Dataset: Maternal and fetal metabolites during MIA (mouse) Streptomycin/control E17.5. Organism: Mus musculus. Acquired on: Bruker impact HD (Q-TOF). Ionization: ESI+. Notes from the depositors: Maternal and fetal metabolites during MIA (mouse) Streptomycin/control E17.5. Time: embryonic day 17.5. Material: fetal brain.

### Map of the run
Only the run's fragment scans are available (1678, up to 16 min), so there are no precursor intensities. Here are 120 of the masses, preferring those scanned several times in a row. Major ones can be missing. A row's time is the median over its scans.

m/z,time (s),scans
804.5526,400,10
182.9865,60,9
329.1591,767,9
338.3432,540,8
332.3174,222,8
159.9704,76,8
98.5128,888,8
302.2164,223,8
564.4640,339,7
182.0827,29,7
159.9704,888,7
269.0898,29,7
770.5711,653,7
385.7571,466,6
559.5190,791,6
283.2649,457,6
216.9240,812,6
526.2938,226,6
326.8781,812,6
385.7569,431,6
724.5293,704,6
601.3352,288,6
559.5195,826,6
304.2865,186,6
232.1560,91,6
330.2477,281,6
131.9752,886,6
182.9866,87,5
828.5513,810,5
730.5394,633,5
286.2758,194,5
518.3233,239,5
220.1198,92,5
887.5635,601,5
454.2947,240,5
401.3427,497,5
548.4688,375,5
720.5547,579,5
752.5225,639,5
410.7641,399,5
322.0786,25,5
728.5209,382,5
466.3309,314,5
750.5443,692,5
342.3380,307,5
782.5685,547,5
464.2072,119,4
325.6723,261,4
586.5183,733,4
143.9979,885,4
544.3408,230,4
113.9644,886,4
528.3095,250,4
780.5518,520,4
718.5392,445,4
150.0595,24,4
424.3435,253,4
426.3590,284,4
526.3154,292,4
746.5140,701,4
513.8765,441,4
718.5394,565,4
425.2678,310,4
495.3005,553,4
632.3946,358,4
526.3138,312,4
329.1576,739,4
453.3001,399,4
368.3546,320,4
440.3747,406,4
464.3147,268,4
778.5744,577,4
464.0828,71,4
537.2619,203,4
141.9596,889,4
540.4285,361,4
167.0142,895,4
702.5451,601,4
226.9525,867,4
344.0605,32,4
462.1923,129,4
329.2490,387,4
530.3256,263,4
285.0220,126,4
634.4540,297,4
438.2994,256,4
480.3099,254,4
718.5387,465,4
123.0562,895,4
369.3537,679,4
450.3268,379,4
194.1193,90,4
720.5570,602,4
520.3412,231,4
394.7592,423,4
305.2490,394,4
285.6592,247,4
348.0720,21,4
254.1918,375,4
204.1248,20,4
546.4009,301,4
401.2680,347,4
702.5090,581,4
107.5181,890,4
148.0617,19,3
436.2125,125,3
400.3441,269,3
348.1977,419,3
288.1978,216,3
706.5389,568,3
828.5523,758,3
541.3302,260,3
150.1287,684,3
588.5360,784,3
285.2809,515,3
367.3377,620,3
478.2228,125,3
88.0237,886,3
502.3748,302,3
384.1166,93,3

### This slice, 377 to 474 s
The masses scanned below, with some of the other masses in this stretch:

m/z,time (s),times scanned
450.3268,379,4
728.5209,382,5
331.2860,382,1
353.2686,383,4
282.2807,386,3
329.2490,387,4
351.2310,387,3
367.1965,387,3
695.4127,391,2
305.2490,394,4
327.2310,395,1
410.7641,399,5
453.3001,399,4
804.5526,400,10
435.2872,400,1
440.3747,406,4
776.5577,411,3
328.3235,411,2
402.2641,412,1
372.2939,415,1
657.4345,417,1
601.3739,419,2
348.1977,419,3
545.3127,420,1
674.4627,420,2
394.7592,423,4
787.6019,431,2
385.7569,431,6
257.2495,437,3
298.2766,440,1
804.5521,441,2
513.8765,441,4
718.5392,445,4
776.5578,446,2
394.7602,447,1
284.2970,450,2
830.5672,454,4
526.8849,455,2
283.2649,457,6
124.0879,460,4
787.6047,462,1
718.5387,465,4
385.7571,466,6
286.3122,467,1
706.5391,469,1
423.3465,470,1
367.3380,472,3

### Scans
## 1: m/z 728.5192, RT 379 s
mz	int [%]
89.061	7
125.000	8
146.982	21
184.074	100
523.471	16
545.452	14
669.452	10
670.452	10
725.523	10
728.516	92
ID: Best ion formula, uncertain: C38H76NNaO8P+. Likely class: Glycerophospholipids.
Assigned peaks: m/z 728.516 C38H76NNaO8P+ precursor; m/z 670.452 C34H66NNaO8P+; m/z 669.452 C35H67NaO8P+; m/z 146.982 C2H5NaO4P+

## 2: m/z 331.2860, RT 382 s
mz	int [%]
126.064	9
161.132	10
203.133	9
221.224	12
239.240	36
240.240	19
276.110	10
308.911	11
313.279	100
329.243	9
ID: A weak lead: MG 16:0, C19H38O4, [M+H]+.
Assigned peaks: m/z 313.279 C19H37O3+; m/z 239.240 C16H31O+; m/z 161.132 C12H17+

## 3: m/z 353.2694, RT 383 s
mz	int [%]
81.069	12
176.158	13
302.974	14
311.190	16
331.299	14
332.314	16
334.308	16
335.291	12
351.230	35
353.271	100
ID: Appears at about the same time as scan 2, and together they fit one molecule, C19H38O4, as [M+H]+ there and [M+Na]+ here. The ion is then C19H38NaO4+.

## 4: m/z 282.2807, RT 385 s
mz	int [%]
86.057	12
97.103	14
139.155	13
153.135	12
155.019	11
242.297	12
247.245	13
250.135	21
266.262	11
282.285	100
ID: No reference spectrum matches. No formula scored well. Mass differences fit H2O + NH3 to 247.245. By mass alone: 97.103 C7H13+.

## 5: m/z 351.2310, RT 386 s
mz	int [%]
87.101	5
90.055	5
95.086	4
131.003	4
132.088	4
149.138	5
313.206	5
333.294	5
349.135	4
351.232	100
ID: The ion is C22H32NaO2+. Another ion of the same compound would help confirm this.

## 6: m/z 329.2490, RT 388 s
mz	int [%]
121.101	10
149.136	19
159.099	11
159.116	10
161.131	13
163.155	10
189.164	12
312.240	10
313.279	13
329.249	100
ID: The ion is C22H33O2+. This scan alone may not settle the call.

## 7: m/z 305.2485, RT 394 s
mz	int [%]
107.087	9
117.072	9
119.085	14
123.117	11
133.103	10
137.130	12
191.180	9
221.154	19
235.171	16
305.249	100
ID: The ion is C20H33O2+.
Assigned peaks: m/z 305.249 C20H33O2+ precursor; m/z 235.171 C15H23O2+; m/z 221.154 C14H21O2+; m/z 191.180 C14H23+; m/z 133.103 C10H13+; m/z 123.117 C9H15+; m/z 119.085 C9H11+; m/z 117.072 C9H9+; m/z 107.087 C8H11+

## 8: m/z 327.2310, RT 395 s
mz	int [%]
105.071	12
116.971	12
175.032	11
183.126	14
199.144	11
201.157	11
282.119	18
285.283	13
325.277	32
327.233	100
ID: The ion is C20H32NaO2+. Another ion of the same compound would help confirm this.

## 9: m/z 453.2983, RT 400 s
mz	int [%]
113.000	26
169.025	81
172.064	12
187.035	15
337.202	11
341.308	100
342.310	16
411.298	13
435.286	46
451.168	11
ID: Likely CCCCCCCCCCCCCCCCCC(=O)OCC(O)COP(=O)(O)OC or a close isomer (C22H45O7P, [M+H]+). Likely class: Glycerophospholipids.
Assigned peaks: m/z 435.286 C22H44O6P+; m/z 341.308 C21H41O3+; m/z 113.000 CH6O4P+

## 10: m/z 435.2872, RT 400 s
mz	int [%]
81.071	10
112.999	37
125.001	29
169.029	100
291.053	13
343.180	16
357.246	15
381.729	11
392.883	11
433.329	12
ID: Comes out with scan 9, and the two masses fit one molecule, C22H45O7P, as [M+H]+ there and [M+H-H2O]+ here. The ion is then C22H44O6P+.

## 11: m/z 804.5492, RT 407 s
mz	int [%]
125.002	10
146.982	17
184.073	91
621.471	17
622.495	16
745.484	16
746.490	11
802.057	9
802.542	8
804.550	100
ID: Probably PC 38:7, C46H78NO8P, as [M+H]+.
Assigned peaks: m/z 804.550 C46H79NO8P+ precursor; m/z 745.484 C43H70O8P+; m/z 184.073 C5H15NO4P+; m/z 125.002 C2H6O4P+

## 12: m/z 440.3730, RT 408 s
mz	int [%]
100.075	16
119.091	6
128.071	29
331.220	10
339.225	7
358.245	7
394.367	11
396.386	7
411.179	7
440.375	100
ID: Best ion formula, uncertain: C26H50NO4+. This scan alone may not settle the call.

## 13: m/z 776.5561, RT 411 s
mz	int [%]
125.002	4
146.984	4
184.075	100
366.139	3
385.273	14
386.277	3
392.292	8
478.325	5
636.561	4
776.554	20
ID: Best ion formula, uncertain: C45H79NO7P+.
Assigned peaks: m/z 392.292 C20H43NO4P+; m/z 146.984 C4H4O4P+

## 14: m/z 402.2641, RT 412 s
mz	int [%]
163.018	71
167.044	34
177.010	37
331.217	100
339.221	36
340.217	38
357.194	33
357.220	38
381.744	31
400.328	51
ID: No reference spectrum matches. No formula scored well.

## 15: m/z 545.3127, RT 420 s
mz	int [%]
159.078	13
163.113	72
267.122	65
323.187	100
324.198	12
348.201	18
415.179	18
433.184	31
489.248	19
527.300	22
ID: Best ion formula, uncertain: C31H45O8+.
Ranked candidates for C31H44O8 [M+H]+: CC(C)(C)c1cc(CCC(=O)OCC(CO)(CO)COC(=O)CCc2ccc(O)c(C(C)(C)C)c2)ccc1O: 0.21; CC1=CCC2CC(CC3(CCC(C)C(C)O3)O2)OC(=O)C2C=C(C)C(O)C3OC(O)C(=CC=CC(C)C1)C23O: 0.05; CC1=CCC2CC(CC3(CCC(C)C(C)O3)O2)OC(=O)C2C=C(C)C(O)C3OCC(=CC=CC(C)C1O)C23O: 0.04; none of these: 0.70
Assigned peaks: m/z 527.300 C31H43O7+; m/z 489.248 C27H37O8+; m/z 433.184 C23H29O8+; m/z 415.179 C23H27O7+; m/z 323.187 C18H27O5+; m/z 267.122 C14H19O5+; m/z 163.113 C11H15O+

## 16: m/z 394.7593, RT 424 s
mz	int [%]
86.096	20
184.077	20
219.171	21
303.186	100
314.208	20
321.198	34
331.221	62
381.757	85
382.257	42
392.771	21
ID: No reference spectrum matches. No formula scored well. By mass alone: 86.096 C5H12N+. Commonly read as 86.096 (leucine or isoleucine immonium), though other structures fit.

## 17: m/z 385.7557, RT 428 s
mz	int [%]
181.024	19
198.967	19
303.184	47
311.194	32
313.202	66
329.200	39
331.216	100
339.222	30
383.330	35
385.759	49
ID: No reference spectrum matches. No formula scored well.

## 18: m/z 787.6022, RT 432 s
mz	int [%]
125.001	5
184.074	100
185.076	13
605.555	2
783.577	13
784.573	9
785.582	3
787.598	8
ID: Best ion formula, uncertain: C44H85NO8P+. What was isolated is the M+1 isotope of that ion.

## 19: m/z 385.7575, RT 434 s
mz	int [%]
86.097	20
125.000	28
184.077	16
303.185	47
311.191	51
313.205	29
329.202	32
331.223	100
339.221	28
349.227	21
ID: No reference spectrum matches. No formula scored well. By mass alone: 86.097 C5H12N+. Commonly read as 86.097 (leucine or isoleucine immonium), though other structures fit.

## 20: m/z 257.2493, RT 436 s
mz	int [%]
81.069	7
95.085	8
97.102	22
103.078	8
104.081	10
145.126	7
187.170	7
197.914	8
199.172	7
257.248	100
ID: Best ion formula, uncertain: C16H33O2+.

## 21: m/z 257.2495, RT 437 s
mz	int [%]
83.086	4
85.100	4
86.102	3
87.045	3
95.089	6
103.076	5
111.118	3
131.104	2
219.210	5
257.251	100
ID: Best ion formula, uncertain: C16H33O2+.

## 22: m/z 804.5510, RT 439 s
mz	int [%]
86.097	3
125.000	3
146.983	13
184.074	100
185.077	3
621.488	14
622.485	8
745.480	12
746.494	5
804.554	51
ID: The ion is C44H80NNaO8P+. Likely class: Glycerophospholipids.
Assigned peaks: m/z 804.554 C44H80NNaO8P+ precursor; m/z 745.480 C41H71NaO8P+; m/z 146.983 C2H5NaO4P+

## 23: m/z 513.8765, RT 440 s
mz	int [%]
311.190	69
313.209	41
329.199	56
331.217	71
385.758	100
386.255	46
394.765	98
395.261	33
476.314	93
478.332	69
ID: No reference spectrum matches. No formula scored well.

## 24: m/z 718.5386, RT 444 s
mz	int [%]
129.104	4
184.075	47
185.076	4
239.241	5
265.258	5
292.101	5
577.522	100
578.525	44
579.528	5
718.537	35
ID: The ion is C39H77NO8P+. Likely class: Glycerophospholipids.
Assigned peaks: m/z 718.537 C39H77NO8P+ precursor; m/z 577.522 C37H69O4+; m/z 239.241 C16H31O+

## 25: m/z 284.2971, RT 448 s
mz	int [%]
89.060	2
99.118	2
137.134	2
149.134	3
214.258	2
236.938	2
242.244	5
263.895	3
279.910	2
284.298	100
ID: Best ion formula, uncertain: C18H38NO+. This scan alone may not settle the call.

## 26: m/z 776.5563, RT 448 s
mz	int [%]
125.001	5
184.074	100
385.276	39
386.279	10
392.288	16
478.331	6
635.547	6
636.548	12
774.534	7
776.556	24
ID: The ion is C45H79NO7P+. Likely class: Glycerophospholipids.
Assigned peaks: m/z 776.556 C45H79NO7P+ precursor; m/z 636.548 C39H75NO3P+; m/z 635.547 C43H71O3+; m/z 478.331 C24H49NO6P+; m/z 184.074 C5H15NO4P+; m/z 125.001 C2H6O4P+

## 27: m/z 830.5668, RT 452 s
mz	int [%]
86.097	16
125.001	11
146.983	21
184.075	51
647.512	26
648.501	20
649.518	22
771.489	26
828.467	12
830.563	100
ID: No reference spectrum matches. No formula scored well. By mass alone: 86.097 C5H12N+.

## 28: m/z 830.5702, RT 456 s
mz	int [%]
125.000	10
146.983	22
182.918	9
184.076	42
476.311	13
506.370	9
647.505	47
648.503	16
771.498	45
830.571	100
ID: Ion C46H82NNaO8P+, likely [M+Na]+ of C46H82NO8P; structure open. Likely class: Glycerophospholipids.
Assigned peaks: m/z 830.571 C46H82NNaO8P+ precursor; m/z 771.498 C43H73NaO8P+; m/z 146.983 C2H5NaO4P+

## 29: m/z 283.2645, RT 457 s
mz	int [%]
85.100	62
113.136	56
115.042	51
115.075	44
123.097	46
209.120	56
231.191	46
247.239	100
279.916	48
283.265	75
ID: Best ion formula, uncertain: C18H35O2+. Much of the strong signal is not assigned to this ion.

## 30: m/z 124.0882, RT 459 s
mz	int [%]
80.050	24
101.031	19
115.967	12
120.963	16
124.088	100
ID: The ion is C6H10N3+. This scan alone may not settle the call.

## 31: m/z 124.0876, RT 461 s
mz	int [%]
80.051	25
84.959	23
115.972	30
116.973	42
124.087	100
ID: Best ion formula, uncertain: C6H10N3+. This scan alone may not settle the call.

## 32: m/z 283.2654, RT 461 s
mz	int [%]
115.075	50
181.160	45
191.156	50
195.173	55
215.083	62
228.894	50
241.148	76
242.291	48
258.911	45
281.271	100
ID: The ion is C18H35O2+. This scan alone may not settle the call. Much of the strong signal is not assigned to this ion.

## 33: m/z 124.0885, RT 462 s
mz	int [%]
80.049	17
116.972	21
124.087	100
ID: Best ion formula, uncertain: C6H10N3+. This scan alone may not settle the call.

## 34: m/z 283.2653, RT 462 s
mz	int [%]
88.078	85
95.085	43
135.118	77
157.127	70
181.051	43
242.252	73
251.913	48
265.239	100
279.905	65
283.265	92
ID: Best ion formula, uncertain: C18H35O2+. This scan alone may not settle the call.

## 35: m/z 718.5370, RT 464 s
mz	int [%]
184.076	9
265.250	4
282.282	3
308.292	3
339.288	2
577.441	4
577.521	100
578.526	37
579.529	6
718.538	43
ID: The ion is C39H77NO8P+. Likely class: Glycerophospholipids.
Assigned peaks: m/z 718.538 C39H77NO8P+ precursor; m/z 577.521 C37H69O4+

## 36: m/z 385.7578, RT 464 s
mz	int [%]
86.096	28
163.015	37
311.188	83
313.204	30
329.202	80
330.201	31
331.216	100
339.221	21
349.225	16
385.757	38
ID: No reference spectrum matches. No formula scored well. By mass alone: 86.096 C5H12N+. Commonly read as 86.096 (leucine or isoleucine immonium), though other structures fit.

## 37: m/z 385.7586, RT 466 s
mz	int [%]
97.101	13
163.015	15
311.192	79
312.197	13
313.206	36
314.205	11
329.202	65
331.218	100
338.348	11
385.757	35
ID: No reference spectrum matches. No formula scored well. By mass alone: 97.101 C7H13+.

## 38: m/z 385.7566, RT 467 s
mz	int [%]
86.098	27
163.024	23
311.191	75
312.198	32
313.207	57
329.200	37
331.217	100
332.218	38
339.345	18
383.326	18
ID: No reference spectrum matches. No formula scored well. By mass alone: 86.098 C5H12N+. Commonly read as 86.098 (leucine or isoleucine immonium), though other structures fit.

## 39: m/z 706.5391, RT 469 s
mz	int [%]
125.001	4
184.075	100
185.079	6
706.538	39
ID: Ion C38H77NO8P+, likely [M+H]+ of C38H76NO8P; structure open. Likely class: Glycerophospholipids.
Assigned peaks: m/z 706.538 C38H77NO8P+ precursor; m/z 125.001 C2H6O4P+

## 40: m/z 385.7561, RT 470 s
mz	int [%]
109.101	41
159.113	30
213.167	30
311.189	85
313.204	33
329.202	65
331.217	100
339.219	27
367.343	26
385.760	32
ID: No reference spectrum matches. No formula scored well.

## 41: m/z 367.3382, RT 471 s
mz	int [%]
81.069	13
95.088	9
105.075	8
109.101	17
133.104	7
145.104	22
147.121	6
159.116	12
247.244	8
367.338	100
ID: Best ion formula, uncertain: C27H43+.

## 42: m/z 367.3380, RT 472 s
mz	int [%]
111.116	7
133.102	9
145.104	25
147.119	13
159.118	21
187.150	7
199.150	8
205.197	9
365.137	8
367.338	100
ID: Best ion formula, uncertain: C27H43+.
Ranked candidates: 20S-Hydroxycholesterol, CC(C)CCCC(C)(O)C1CCC2C3CC=C4CC(O)CCC4(C)C3CCC21C as [M+H-2H2O]+: 0.06; CC(C)CCCC(C)C1CCC2C3C=CC4=CC=CCC4(C)C3CCC12C as [M+H]+: 0.04; none of these: 0.90
Assigned peaks: m/z 367.338 C27H43+ precursor; m/z 205.197 C15H25+; m/z 199.150 C15H19+; m/z 187.150 C14H19+; m/z 159.118 C12H15+; m/z 147.119 C11H15+; m/z 145.104 C11H13+; m/z 133.102 C10H13+; m/z 111.116 C8H15+

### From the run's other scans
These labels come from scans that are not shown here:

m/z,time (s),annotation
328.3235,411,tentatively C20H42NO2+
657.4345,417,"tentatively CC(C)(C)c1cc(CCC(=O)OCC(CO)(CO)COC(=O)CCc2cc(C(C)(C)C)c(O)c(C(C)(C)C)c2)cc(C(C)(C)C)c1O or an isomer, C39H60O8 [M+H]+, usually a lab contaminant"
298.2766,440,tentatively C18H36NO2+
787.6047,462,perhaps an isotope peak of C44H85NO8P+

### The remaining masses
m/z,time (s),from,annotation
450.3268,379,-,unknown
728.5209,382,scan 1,tentatively C38H76NNaO8P+
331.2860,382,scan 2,"tentatively MG 16:0, C19H38O4 [M+H]+"
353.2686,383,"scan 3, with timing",probably [M+Na]+ of the molecule that gives 331.2860 (tentatively MG 16:0)
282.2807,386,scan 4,unknown
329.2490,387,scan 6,probably C22H33O2+
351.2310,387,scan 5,probably C22H32NaO2+
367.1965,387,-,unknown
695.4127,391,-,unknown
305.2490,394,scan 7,C20H33O2+
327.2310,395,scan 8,probably C20H32NaO2+
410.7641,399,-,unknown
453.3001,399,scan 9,"likely CCCCCCCCCCCCCCCCCC(=O)OCC(O)COP(=O)(O)OC or an isomer, C22H45O7P [M+H]+"
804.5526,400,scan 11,"likely PC 38:7, C46H78NO8P [M+H]+"
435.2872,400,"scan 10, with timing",probably [M+H-H2O]+ of the molecule that gives 453.3001 (likely CCCCCCCCCCCCCCCCCC(=O)OCC(O)COP(=O)(O)OC or an isomer)
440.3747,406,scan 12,tentatively C26H50NO4+
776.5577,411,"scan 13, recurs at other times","tentatively C45H79NO7P+ (perhaps background, or a peak's tail)"
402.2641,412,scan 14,unknown
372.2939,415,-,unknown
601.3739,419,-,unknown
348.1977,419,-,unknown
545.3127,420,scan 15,tentatively C31H45O8+
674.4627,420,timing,"probably [M+NH4]+ of the molecule that gives 657.4345 (C39H60O8), usually a lab contaminant"
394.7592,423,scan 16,unknown
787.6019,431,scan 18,perhaps an isotope peak of C44H85NO8P+
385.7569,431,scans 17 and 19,unknown
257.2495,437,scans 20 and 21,tentatively C16H33O2+
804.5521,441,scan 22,C44H80NNaO8P+
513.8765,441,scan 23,unknown
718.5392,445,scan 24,C39H77NO8P+
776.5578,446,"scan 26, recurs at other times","C45H79NO7P+ (perhaps background, or a peak's tail)"
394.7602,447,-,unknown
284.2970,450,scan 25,tentatively C18H38NO+
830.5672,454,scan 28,probably C46H82NO8P [M+Na]+
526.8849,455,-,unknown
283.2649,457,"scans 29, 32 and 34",tentatively C18H35O2+ (the spectrum may be mixed)
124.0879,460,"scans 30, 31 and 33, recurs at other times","probably C6H10N3+ (perhaps background, or a peak's tail)"
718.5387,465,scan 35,C39H77NO8P+
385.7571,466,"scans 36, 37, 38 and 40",unknown
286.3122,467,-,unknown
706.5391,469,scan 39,probably C38H76NO8P [M+H]+
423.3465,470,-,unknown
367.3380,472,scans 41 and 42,tentatively C27H43+

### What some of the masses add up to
- At 382 s, 2 masses probably come from one molecule, tentatively MG 16:0 (C19H38O4): 331.2860 [M+H]+ and 353.2686 [M+Na]+.
- At 399 s, 2 masses probably come from one molecule, likely CCCCCCCCCCCCCCCCCC(=O)OCC(O)COP(=O)(O)OC or an isomer (C22H45O7P): 453.3001 [M+H]+ and 435.2872 [M+H-H2O]+.
- At 417 s, 2 masses probably come from one molecule, tentatively CC(C)(C)c1cc(CCC(=O)OCC(CO)(CO)COC(=O)CCc2cc(C(C)(C)C)c(O)c(C(C)(C)C)c2)cc(C(C)(C)C)c1O or an isomer (C39H60O8), usually a lab contaminant: 657.4345 [M+H]+ and 674.4627 [M+NH4]+.